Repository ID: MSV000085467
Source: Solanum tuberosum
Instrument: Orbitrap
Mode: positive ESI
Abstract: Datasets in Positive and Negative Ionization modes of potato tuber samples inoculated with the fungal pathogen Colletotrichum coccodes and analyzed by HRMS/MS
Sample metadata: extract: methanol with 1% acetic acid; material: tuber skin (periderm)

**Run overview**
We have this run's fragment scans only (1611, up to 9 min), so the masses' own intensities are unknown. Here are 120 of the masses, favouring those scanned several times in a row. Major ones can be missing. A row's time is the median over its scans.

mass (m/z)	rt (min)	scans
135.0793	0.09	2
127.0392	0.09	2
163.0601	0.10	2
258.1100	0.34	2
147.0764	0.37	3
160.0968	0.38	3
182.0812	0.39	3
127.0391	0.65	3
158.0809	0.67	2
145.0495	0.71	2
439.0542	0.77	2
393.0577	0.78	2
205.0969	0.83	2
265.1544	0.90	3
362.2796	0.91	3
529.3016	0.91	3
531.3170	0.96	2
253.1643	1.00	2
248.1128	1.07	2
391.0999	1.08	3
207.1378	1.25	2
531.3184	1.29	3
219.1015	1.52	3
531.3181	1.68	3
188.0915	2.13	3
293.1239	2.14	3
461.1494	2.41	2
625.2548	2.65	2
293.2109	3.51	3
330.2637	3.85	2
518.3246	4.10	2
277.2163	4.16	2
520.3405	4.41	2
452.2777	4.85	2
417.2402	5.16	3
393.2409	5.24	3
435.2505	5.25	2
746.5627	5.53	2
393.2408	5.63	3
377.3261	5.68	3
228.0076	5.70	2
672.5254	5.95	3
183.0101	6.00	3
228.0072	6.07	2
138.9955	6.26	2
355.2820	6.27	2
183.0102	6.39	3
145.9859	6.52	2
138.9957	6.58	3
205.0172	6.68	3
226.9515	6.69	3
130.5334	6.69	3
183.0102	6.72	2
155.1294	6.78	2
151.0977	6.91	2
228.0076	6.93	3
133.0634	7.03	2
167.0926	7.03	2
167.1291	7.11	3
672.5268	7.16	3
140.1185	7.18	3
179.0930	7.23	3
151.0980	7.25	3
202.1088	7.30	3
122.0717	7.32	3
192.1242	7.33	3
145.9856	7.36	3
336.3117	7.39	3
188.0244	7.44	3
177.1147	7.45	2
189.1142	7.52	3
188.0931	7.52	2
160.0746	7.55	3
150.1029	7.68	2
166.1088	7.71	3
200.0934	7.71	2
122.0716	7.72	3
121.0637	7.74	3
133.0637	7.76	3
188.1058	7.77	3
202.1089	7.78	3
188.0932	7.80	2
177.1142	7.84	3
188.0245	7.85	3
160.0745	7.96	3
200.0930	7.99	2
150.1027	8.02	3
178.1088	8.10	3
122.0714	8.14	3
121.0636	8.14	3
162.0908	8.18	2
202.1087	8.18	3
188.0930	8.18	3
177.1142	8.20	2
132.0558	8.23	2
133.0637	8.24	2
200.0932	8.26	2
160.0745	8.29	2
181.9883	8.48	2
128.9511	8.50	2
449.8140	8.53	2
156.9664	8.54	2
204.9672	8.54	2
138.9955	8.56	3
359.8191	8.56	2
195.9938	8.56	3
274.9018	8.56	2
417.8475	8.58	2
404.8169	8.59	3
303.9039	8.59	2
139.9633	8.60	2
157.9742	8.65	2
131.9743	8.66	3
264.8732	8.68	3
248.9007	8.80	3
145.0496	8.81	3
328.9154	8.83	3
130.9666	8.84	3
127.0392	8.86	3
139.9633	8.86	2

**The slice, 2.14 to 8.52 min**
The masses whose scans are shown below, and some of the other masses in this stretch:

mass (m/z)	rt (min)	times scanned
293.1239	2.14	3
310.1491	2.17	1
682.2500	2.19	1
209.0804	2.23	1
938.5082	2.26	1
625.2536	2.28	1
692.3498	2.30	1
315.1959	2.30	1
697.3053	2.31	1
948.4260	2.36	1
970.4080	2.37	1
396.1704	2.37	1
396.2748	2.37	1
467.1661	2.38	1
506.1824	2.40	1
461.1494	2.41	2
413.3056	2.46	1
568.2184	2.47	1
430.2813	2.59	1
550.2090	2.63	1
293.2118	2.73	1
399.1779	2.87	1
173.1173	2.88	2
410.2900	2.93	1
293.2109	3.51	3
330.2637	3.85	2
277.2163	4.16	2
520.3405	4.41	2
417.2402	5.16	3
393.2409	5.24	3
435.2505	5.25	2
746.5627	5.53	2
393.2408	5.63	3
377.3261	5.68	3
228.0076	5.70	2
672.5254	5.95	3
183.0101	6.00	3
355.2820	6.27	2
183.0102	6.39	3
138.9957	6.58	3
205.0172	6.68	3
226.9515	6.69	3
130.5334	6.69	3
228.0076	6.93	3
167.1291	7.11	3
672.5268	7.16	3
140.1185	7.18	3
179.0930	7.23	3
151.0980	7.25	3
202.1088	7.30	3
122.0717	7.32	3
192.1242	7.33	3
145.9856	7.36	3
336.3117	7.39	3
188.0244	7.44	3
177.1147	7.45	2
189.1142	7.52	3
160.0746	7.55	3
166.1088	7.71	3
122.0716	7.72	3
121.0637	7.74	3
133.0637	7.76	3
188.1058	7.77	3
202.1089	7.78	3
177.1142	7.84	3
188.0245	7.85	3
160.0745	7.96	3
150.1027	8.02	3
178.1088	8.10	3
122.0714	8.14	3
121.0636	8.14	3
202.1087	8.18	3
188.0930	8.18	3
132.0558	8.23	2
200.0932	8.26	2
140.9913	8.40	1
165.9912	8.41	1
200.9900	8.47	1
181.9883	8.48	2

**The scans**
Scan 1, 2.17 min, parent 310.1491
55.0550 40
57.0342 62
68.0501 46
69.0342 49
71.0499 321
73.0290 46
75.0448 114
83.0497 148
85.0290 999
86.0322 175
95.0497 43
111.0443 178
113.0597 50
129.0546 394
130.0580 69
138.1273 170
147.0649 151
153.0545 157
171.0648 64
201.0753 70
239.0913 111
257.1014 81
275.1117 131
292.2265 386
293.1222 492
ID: Tentative composition C12H24NO8+. Another ion of the same compound would help confirm this.
Annotated peaks: 293.1222 C12H21O8+ (loss of NH3) | 275.1117 C12H19O7+ (loss of H2O + NH3) | 257.1014 C12H17O6+ (loss of 2 H2O + NH3) | 239.0913 C12H15O5+ | 201.0753 C9H13O5+ | 153.0545 C8H9O3+ | 147.0649 C6H11O4+ | 138.1273 C9H16N+ | 129.0546 C6H9O3+ | 113.0597 C6H9O2+ | 111.0443 C6H7O2+ | 95.0497 C6H7O+ | 85.0290 C4H5O2+ | 83.0497 C5H7O+ | 75.0448 C3H7O2+ | 73.0290 C3H5O2+ | 71.0499 C4H7O+ | 69.0342 C4H5O+ | 68.0501 C4H6N+ | 57.0342 C3H5O+ | 55.0550 C4H7+

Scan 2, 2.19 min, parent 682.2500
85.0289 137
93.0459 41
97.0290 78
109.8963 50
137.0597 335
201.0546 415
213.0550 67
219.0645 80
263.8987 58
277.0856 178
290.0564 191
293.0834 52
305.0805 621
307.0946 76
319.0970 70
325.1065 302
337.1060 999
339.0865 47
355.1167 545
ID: Small ions: 97.0290 C5H5O2+, 85.0289 C4H5O2+. Tentative formulas, best first: C35H40NO13+, score 0.34; C26H45NNaO18+, score 0.19. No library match.

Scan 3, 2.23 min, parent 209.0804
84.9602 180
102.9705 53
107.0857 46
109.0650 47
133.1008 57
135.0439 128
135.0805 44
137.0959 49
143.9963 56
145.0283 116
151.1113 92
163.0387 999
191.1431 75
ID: C11H12O4, [M+H]+: Ethyl caffeate or an isomer (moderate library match). CCOC(=O)C=Cc1ccc(O)c(O)c1.
Annotated peaks: 163.0387 C9H7O3+ (loss of C2H6O) | 145.0283 C9H5O2+ | 135.0439 C8H7O2+ (loss of C3H6O2)

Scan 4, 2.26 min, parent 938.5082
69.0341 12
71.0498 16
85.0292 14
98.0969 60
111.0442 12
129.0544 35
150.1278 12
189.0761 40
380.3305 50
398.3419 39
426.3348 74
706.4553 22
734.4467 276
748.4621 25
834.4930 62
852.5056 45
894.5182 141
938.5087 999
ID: Neutral losses: CO2 to 894.5182. Small ions: 98.0969 C6H12N+, 85.0292 C4H5O2+, 71.0498 C4H7O+. No confident formula. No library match.

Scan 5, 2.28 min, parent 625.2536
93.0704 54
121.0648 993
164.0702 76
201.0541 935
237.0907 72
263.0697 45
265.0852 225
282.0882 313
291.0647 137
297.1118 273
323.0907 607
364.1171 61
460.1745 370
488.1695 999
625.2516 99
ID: Tentatively Cannabisin D, COc1cc(C2c3cc(O)c(OC)cc3C=C(C(=O)NCCc3ccc(O)cc3)C2C(=O)NCCc2ccc(O)cc2)ccc1O or a related isomer (C36H36N2O8, [M+H]+).
Structure candidates for C36H36N2O8 [M+H]+, most likely first: Cannabisin D, COc1cc(C2c3cc(O)c(OC)cc3C=C(C(=O)NCCc3ccc(O)cc3)C2C(=O)NCCc2ccc(O)cc2)ccc1O: 0.32 | COc1cc(C2c3cc(O)c(OC)cc3C(=CC(=O)NCCc3ccc(O)cc3)C2C(=O)NCCc2ccc(O)cc2)ccc1O: 0.08 | Grossamide or its isomer, COc1cc(C2Oc3c(OC)cc(C=CC(=O)NCCc4ccc(O)cc4)cc3C2C(=O)NCCc2ccc(O)cc2)ccc1O: 0.06 | Heliotropamide, COc1cc(C=C2C(=O)N(CCc3ccc(O)cc3)C(c3ccc(O)c(OC)c3)C2C(=O)NCCc2ccc(O)cc2)ccc1O: 0.03 | COc1cc(C=C(C(=O)NCCc2ccc(O)cc2)C(=Cc2ccc(O)c(OC)c2)C(=O)NCCc2ccc(O)cc2)ccc1O: 0.03 | not listed: 0.48
Annotated peaks: 625.2516 C36H37N2O8+ precursor | 488.1695 C28H26NO7+ | 460.1745 C27H26NO6+ | 364.1171 C21H18NO5+ | 323.0907 C19H15O5+ | 297.1118 C18H17O4+ | 291.0647 C18H11O4+ | 282.0882 C17H14O4+• | 265.0852 C17H13O3+ | 263.0697 C17H11O3+ | 237.0907 C16H13O2+ | 201.0541 C12H9O3+ | 164.0702 C9H10NO2+ | 121.0648 C8H9O+ | 93.0704 C7H9+

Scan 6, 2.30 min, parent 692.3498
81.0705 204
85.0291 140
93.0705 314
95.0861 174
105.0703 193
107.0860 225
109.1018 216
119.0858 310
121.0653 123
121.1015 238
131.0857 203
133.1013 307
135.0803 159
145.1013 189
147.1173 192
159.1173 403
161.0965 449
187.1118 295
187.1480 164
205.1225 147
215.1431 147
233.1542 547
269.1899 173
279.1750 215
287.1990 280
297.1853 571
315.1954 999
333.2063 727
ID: Tentative composition C32H54NO15+.
Annotated peaks: 333.2063 C20H29O4+ | 315.1954 C20H27O3+ | 297.1853 C20H25O2+ | 279.1750 C20H23O+ | 269.1899 C19H25O+ | 233.1542 C15H21O2+ | 215.1431 C15H19O+ | 205.1225 C13H17O2+ | 187.1480 C14H19+ | 187.1118 C13H15O+ | 161.0965 C11H13O+ | 159.1173 C12H15+ | 147.1173 C11H15+ | 145.1013 C11H13+ | 135.0803 C9H11O+ | 133.1013 C10H13+ | 131.0857 C10H11+ | 121.1015 C9H13+ | 121.0653 C8H9O+ | 119.0858 C9H11+ | 109.1018 C8H13+ | 107.0860 C8H11+ | 105.0703 C8H9+ | 95.0861 C7H11+ | 93.0705 C7H9+ | 85.0291 C4H5O2+ | 81.0705 C6H9+

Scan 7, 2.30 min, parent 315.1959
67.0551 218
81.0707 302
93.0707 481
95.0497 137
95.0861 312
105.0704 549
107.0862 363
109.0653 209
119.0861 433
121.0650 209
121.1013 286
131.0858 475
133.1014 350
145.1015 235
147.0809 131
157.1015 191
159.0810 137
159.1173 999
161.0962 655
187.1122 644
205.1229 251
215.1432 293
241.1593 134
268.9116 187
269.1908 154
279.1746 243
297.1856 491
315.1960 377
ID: Level 3: related to the [M+H]+ ion of 7alpha-Hydroxydehydrocostus lactone, C=C1CCC2(O)C(=C)C(=O)OC2C2C(=C)CCC12, with +C5H8 (+68.0626 Da). So [M+H]+ of C20H26O3. The formula is firmer than the structure.
Annotated peaks: 315.1960 C20H27O3+ precursor | 297.1856 C20H25O2+ (loss of H2O) | 279.1746 C20H23O+ (loss of 2 H2O) | 269.1908 C19H25O+ (loss of CH2O2) | 241.1593 C17H21O+ (loss of C3H6O2) | 215.1432 C15H19O+ | 187.1122 C13H15O+ | 159.1173 C12H15+ | 159.0810 C11H11O+ | 157.1015 C12H13+ | 147.0809 C10H11O+ | 145.1015 C11H13+ | 133.1014 C10H13+ | 131.0858 C10H11+ | 121.1013 C9H13+ | 121.0650 C8H9O+ | 119.0861 C9H11+ | 109.0653 C7H9O+ | 107.0862 C8H11+ | 105.0704 C8H9+ | 95.0861 C7H11+ | 95.0497 C6H7O+ | 93.0707 C7H9+ | 81.0707 C6H9+ | 67.0551 C5H7+

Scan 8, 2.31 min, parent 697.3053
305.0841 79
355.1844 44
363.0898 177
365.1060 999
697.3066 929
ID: Tentative composition C32H50NaO15+.
Annotated peaks: 697.3066 C32H50NaO15+ precursor | 365.1060 C12H22NaO11+ | 363.0898 C12H20NaO11+ | 305.0841 C10H18NaO9+

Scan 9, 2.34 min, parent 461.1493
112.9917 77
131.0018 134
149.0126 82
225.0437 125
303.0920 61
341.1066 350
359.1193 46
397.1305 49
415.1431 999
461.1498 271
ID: Neutral losses: CH2O2 to 415.1431. Tentative formulas, best first: C21H25N4O6S+, score 0.30. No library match.

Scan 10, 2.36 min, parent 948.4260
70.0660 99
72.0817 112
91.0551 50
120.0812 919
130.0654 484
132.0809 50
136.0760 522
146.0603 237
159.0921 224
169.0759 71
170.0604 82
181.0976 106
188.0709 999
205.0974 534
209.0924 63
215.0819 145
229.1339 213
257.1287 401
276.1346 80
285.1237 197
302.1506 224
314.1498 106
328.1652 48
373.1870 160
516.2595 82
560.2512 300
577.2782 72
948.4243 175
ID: Ion C49H58N9O11+, likely [M+H]+ of C49H57N9O11; structure open.
Annotated peaks: 948.4243 C49H58N9O11+ precursor | 314.1498 C17H20N3O3+ | 302.1506 C16H20N3O3+ | 285.1237 C16H17N2O3+ | 276.1346 C14H18N3O3+ | 257.1287 C15H17N2O2+ | 229.1339 C14H17N2O+ | 215.0819 C12H11N2O2+ | 209.0924 C10H13N2O3+ | 205.0974 C11H13N2O2+ | 188.0709 C11H10NO2+ | 181.0976 C9H13N2O2+ | 170.0604 C11H8NO+ | 169.0759 C11H9N2+ | 159.0921 C10H11N2+ | 146.0603 C9H8NO+ | 136.0760 C8H10NO+ | 132.0809 C9H10N+ | 130.0654 C9H8N+ | 120.0812 C8H10N+ | 91.0551 C7H7+ | 72.0817 C4H10N+ | 70.0660 C4H8N+

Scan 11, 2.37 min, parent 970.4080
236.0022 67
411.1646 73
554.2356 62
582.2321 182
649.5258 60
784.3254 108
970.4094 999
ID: Appears at about the same time as scan 10, and the two masses fit one molecule, C49H57N9O11, as [M+H]+ there and [M+Na]+ here. So this ion is probably C49H57N9NaO11+.

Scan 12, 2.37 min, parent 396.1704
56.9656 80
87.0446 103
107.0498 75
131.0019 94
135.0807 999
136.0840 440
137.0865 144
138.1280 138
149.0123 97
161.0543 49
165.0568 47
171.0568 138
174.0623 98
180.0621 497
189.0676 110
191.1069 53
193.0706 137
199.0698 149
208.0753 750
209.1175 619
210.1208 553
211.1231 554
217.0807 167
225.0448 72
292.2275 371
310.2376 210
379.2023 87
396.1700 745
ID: Small ions: 138.1280 C9H16N+, 107.0498 C7H7O+, 87.0446 C4H7O2+. No confident formula. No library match.

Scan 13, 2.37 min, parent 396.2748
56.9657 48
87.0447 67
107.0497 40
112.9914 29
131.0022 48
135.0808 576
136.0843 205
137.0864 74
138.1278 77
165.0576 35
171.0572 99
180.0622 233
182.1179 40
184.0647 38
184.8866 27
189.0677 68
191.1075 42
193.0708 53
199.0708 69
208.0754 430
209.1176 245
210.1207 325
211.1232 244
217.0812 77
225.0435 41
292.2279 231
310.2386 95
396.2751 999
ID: Small ions: 138.1278 C9H16N+, 107.0497 C7H7O+, 87.0447 C4H7O2+. No confident formula. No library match.

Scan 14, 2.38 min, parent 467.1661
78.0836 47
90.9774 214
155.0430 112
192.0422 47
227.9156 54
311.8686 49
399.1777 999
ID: Tentative formulas, best first: C21H27N2O10+, score 0.12. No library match.

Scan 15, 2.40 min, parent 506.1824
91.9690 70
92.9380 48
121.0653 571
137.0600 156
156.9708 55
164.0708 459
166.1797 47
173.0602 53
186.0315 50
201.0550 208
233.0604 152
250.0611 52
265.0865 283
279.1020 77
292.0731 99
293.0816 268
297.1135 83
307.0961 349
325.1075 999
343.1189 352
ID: Ion C28H28NO8+, likely [M+H]+ of C28H27NO8; structure open.
Annotated peaks: 343.1189 C19H19O6+ | 325.1075 C19H17O5+ | 307.0961 C19H15O4+ | 297.1135 C18H17O4+ | 293.0816 C18H13O4+ | 279.1020 C18H15O3+ | 265.0865 C17H13O3+ | 233.0604 C16H9O2+ | 201.0550 C12H9O3+ | 173.0602 C11H9O2+ | 164.0708 C9H10NO2+ | 137.0600 C8H9O2+ | 121.0653 C8H9O+

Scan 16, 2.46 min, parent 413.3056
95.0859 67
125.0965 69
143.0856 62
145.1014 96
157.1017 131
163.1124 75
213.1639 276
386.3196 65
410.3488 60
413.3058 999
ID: Tentative composition C27H41O3+.
Structure candidates, most likely first: CC(=O)OC1CCC2(C)C(=CCC3C2CCC2(C)C3CC3CCCCC32C(C)=O)C1 as [M+H]+: 0.18 | CC(C)CC1(O)CC(C)C2C1C(=O)C1C3C(O)C(O)C4CC(O)CCC4(C)C3CCC12C as [M+H-2H2O]+: 0.11 | CC(=O)OC1CCC2(C)C(=CCC3C2CCC2(C)C(C(C)=O)CC(CC4CC4)C32)C1 as [M+H]+: 0.09 | Yuccagenin, CC1CCC2(OC1)OC1CC3C4CC=C5CC(O)C(O)CC5(C)C4CCC3(C)C1C2C as [M+H-H2O]+: 0.05 | not listed: 0.57
Annotated peaks: 413.3058 C27H41O3+ precursor | 213.1639 C16H21+ | 163.1124 C11H15O+ | 157.1017 C12H13+ | 145.1014 C11H13+ | 143.0856 C11H11+ | 125.0965 C8H13O+ | 95.0859 C7H11+

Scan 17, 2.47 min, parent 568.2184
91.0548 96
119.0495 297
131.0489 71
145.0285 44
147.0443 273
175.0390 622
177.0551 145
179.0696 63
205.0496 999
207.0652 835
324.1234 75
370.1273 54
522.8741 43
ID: Small ions: 91.0548 C7H7+. Tentative formulas, best first: C30H34NO10+, score 0.46. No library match.

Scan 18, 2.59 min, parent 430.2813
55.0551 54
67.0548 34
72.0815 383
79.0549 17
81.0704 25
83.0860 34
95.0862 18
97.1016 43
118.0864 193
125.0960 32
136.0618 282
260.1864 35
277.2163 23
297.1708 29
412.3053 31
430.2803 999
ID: Small ions: 118.0864 C5H12NO2+, 97.1016 C7H13+, 83.0860 C6H11+, 81.0704 C6H9+, 72.0815 C4H10N+, 67.0548 C5H7+, 55.0551 C4H7+. No confident formula. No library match.

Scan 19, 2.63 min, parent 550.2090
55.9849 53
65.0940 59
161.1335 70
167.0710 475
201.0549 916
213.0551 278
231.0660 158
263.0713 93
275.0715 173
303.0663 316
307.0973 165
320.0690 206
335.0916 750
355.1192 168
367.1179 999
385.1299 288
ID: Small ions: 161.1335 C12H17+. Tentative formulas, best first: C30H32NO9+, score 0.14. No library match.

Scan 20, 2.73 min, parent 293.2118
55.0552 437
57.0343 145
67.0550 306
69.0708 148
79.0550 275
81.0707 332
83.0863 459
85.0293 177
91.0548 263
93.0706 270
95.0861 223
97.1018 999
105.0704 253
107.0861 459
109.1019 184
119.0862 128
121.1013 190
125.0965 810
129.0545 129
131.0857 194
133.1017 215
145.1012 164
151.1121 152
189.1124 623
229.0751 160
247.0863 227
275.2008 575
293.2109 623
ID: The ion is C18H29O3+.
Structure candidates, most likely first: 10-OPDA, CCC=CCC1C=CC(=O)C1CCCCCCCC(=O)O as [M+H]+: 0.09 | 8-(3-hydroxy-5-oxo-2-pent-2-enylcyclopentyl)octanoic acid, CCC=CCC1C(O)CC(=O)C1CCCCCCCC(=O)O as [M+H-H2O]+: 0.04 | not listed: 0.87
Annotated peaks: 293.2109 C18H29O3+ precursor | 275.2008 C18H27O2+ (loss of H2O) | 151.1121 C10H15O+ | 145.1012 C11H13+ | 133.1017 C10H13+ | 131.0857 C10H11+ | 129.0545 C6H9O3+ | 125.0965 C8H13O+ | 121.1013 C9H13+ | 119.0862 C9H11+ | 109.1019 C8H13+ | 107.0861 C8H11+ | 105.0704 C8H9+ | 97.1018 C7H13+ | 95.0861 C7H11+ | 93.0706 C7H9+ | 91.0548 C7H7+ | 85.0293 C4H5O2+ | 83.0863 C6H11+ | 81.0707 C6H9+ | 79.0550 C6H7+ | 69.0708 C5H9+ | 67.0550 C5H7+ | 57.0343 C3H5O+ | 55.0552 C4H7+

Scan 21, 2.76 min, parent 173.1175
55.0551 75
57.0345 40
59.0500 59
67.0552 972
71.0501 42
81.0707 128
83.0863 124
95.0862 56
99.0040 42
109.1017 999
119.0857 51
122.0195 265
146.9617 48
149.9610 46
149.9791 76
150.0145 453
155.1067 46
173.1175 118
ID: Ion C9H17O3+, likely [M+H]+ of C9H16O3; structure open.
Structure candidates for C9H16O3 [M+H]+, most likely first: FA 9:1+1O, O=CCCCCCCCC(=O)O: 0.11 | not listed: 0.89
Annotated peaks: 173.1175 C9H17O3+ precursor | 155.1067 C9H15O2+ (loss of H2O) | 119.0857 C9H11+ (loss of 3 H2O) | 109.1017 C8H13+ (loss of CH2O2 + H2O) | 95.0862 C7H11+ (loss of C2H6O3) | 83.0863 C6H11+ (loss of C3H6O3) | 81.0707 C6H9+ (loss of C3H8O3) | 71.0501 C4H7O+ | 67.0552 C5H7+ | 59.0500 C3H7O+ | 57.0345 C3H5O+ | 55.0551 C4H7+

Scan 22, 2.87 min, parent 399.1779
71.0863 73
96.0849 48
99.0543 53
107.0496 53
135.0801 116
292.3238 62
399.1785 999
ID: Likely Bisphenol A bis(2,3-dihydroxypropyl) ether, CC(C)(c1ccc(OCC(O)CO)cc1)c1ccc(OCC(O)CO)cc1 (C21H28O6, [M+Na]+).
Structure candidates for C21H28O6 [M+Na]+, most likely first: Bisphenol A bis(2,3-dihydroxypropyl) ether, CC(C)(c1ccc(OCC(O)CO)cc1)c1ccc(OCC(O)CO)cc1: 0.79 | not listed: 0.21
Annotated peaks: 399.1785 C21H28NaO6+ precursor | 135.0801 C9H11O+ | 107.0496 C7H7O+ | 71.0863 C5H11+

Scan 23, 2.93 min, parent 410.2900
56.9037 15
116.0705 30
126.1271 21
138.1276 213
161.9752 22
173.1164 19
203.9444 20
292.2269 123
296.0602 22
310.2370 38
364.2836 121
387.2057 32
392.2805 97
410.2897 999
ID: The ion is C23H40NO5+.
Annotated peaks: 410.2897 C23H40NO5+ precursor | 392.2805 C23H38NO4+ (loss of H2O) | 364.2836 C22H38NO3+ (loss of CH2O2) | 310.2370 C18H32NO3+ | 292.2269 C18H30NO2+ | 138.1276 C9H16N+ | 126.1271 C8H16N+ | 116.0705 C5H10NO2+

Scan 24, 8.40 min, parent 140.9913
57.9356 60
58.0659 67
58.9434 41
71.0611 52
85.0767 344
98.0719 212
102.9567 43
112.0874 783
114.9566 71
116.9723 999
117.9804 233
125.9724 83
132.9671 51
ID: Reads as inorganic or metal-containing ion.

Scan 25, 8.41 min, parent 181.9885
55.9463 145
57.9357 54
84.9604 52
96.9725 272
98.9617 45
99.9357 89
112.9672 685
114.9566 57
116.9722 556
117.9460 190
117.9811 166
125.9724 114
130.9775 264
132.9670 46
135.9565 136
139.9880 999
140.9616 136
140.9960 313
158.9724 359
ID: Reads as inorganic or metal-containing ion.

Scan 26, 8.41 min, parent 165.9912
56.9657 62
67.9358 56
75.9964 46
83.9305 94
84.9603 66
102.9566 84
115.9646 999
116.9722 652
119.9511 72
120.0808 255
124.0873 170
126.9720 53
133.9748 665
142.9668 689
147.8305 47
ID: Reads as inorganic or metal-containing ion.

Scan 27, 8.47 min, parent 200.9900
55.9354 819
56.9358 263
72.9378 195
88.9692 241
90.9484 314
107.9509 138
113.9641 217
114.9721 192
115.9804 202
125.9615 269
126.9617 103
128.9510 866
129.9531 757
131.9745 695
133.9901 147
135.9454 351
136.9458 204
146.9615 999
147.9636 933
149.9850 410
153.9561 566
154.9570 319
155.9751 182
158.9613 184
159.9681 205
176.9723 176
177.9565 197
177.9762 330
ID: Reads as inorganic or metal-containing ion.

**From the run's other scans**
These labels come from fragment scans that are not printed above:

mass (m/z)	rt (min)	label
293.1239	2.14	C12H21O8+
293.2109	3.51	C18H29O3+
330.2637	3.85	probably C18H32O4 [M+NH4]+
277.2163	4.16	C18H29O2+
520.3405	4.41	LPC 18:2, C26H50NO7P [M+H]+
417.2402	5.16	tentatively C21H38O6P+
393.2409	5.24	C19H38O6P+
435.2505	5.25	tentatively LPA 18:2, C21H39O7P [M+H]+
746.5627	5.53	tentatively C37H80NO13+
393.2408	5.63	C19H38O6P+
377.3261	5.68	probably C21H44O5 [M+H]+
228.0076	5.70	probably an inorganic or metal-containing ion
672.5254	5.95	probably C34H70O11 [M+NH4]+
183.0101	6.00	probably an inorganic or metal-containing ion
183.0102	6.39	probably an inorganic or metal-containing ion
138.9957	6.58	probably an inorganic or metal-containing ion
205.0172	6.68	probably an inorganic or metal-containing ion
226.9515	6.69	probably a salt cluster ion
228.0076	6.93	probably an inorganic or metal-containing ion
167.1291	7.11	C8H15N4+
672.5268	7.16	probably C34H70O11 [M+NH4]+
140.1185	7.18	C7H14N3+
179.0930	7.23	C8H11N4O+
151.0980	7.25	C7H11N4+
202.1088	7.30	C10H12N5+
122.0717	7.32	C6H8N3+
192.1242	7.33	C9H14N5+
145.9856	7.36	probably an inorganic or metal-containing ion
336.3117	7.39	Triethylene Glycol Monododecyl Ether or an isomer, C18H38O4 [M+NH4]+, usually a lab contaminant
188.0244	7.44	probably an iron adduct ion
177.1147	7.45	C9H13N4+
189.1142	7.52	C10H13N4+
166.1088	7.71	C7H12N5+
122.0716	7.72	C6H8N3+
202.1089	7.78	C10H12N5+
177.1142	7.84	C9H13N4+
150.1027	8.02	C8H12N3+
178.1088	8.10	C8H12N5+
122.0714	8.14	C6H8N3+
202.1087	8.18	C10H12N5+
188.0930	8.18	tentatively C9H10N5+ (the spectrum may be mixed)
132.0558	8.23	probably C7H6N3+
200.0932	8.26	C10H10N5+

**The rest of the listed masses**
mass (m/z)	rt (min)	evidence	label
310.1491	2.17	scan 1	tentatively C12H24NO8+
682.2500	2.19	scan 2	unknown
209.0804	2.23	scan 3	tentatively Ethyl caffeate or an isomer, C11H12O4 [M+H]+
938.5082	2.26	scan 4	unknown
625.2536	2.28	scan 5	tentatively Cannabisin D or an isomer, C36H36N2O8 [M+H]+
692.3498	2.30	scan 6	tentatively C32H54NO15+
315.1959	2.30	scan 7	probably C20H26O3 [M+H]+
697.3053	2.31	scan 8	tentatively C32H50NaO15+
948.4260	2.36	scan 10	probably C49H57N9O11 [M+H]+
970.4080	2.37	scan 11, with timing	probably [M+Na]+ of the molecule that gives 948.4260 (C49H57N9O11)
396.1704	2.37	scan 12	unknown
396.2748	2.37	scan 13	unknown
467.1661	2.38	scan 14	unknown
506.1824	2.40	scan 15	probably C28H27NO8 [M+H]+
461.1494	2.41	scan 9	unknown
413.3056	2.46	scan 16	tentatively C27H41O3+
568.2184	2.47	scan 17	unknown
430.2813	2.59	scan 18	unknown
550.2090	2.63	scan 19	unknown
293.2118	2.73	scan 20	C18H29O3+
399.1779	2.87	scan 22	likely Bisphenol A bis(2,3-dihydroxypropyl) ether, C21H28O6 [M+Na]+, usually a lab contaminant
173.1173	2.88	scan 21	probably C9H16O3 [M+H]+
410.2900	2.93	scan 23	C23H40NO5+
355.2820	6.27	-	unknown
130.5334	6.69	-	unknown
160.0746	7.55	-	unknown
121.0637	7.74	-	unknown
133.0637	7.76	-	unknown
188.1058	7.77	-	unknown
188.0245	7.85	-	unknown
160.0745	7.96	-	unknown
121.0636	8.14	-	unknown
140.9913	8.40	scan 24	probably an inorganic or metal-containing ion
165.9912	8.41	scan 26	probably an inorganic or metal-containing ion
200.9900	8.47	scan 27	probably an inorganic or metal-containing ion
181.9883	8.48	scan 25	probably an inorganic or metal-containing ion

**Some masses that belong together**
- At 2.36 min, 2 masses probably come from one molecule, C49H57N9O11: 948.4260 [M+H]+ and 970.4080 [M+Na]+.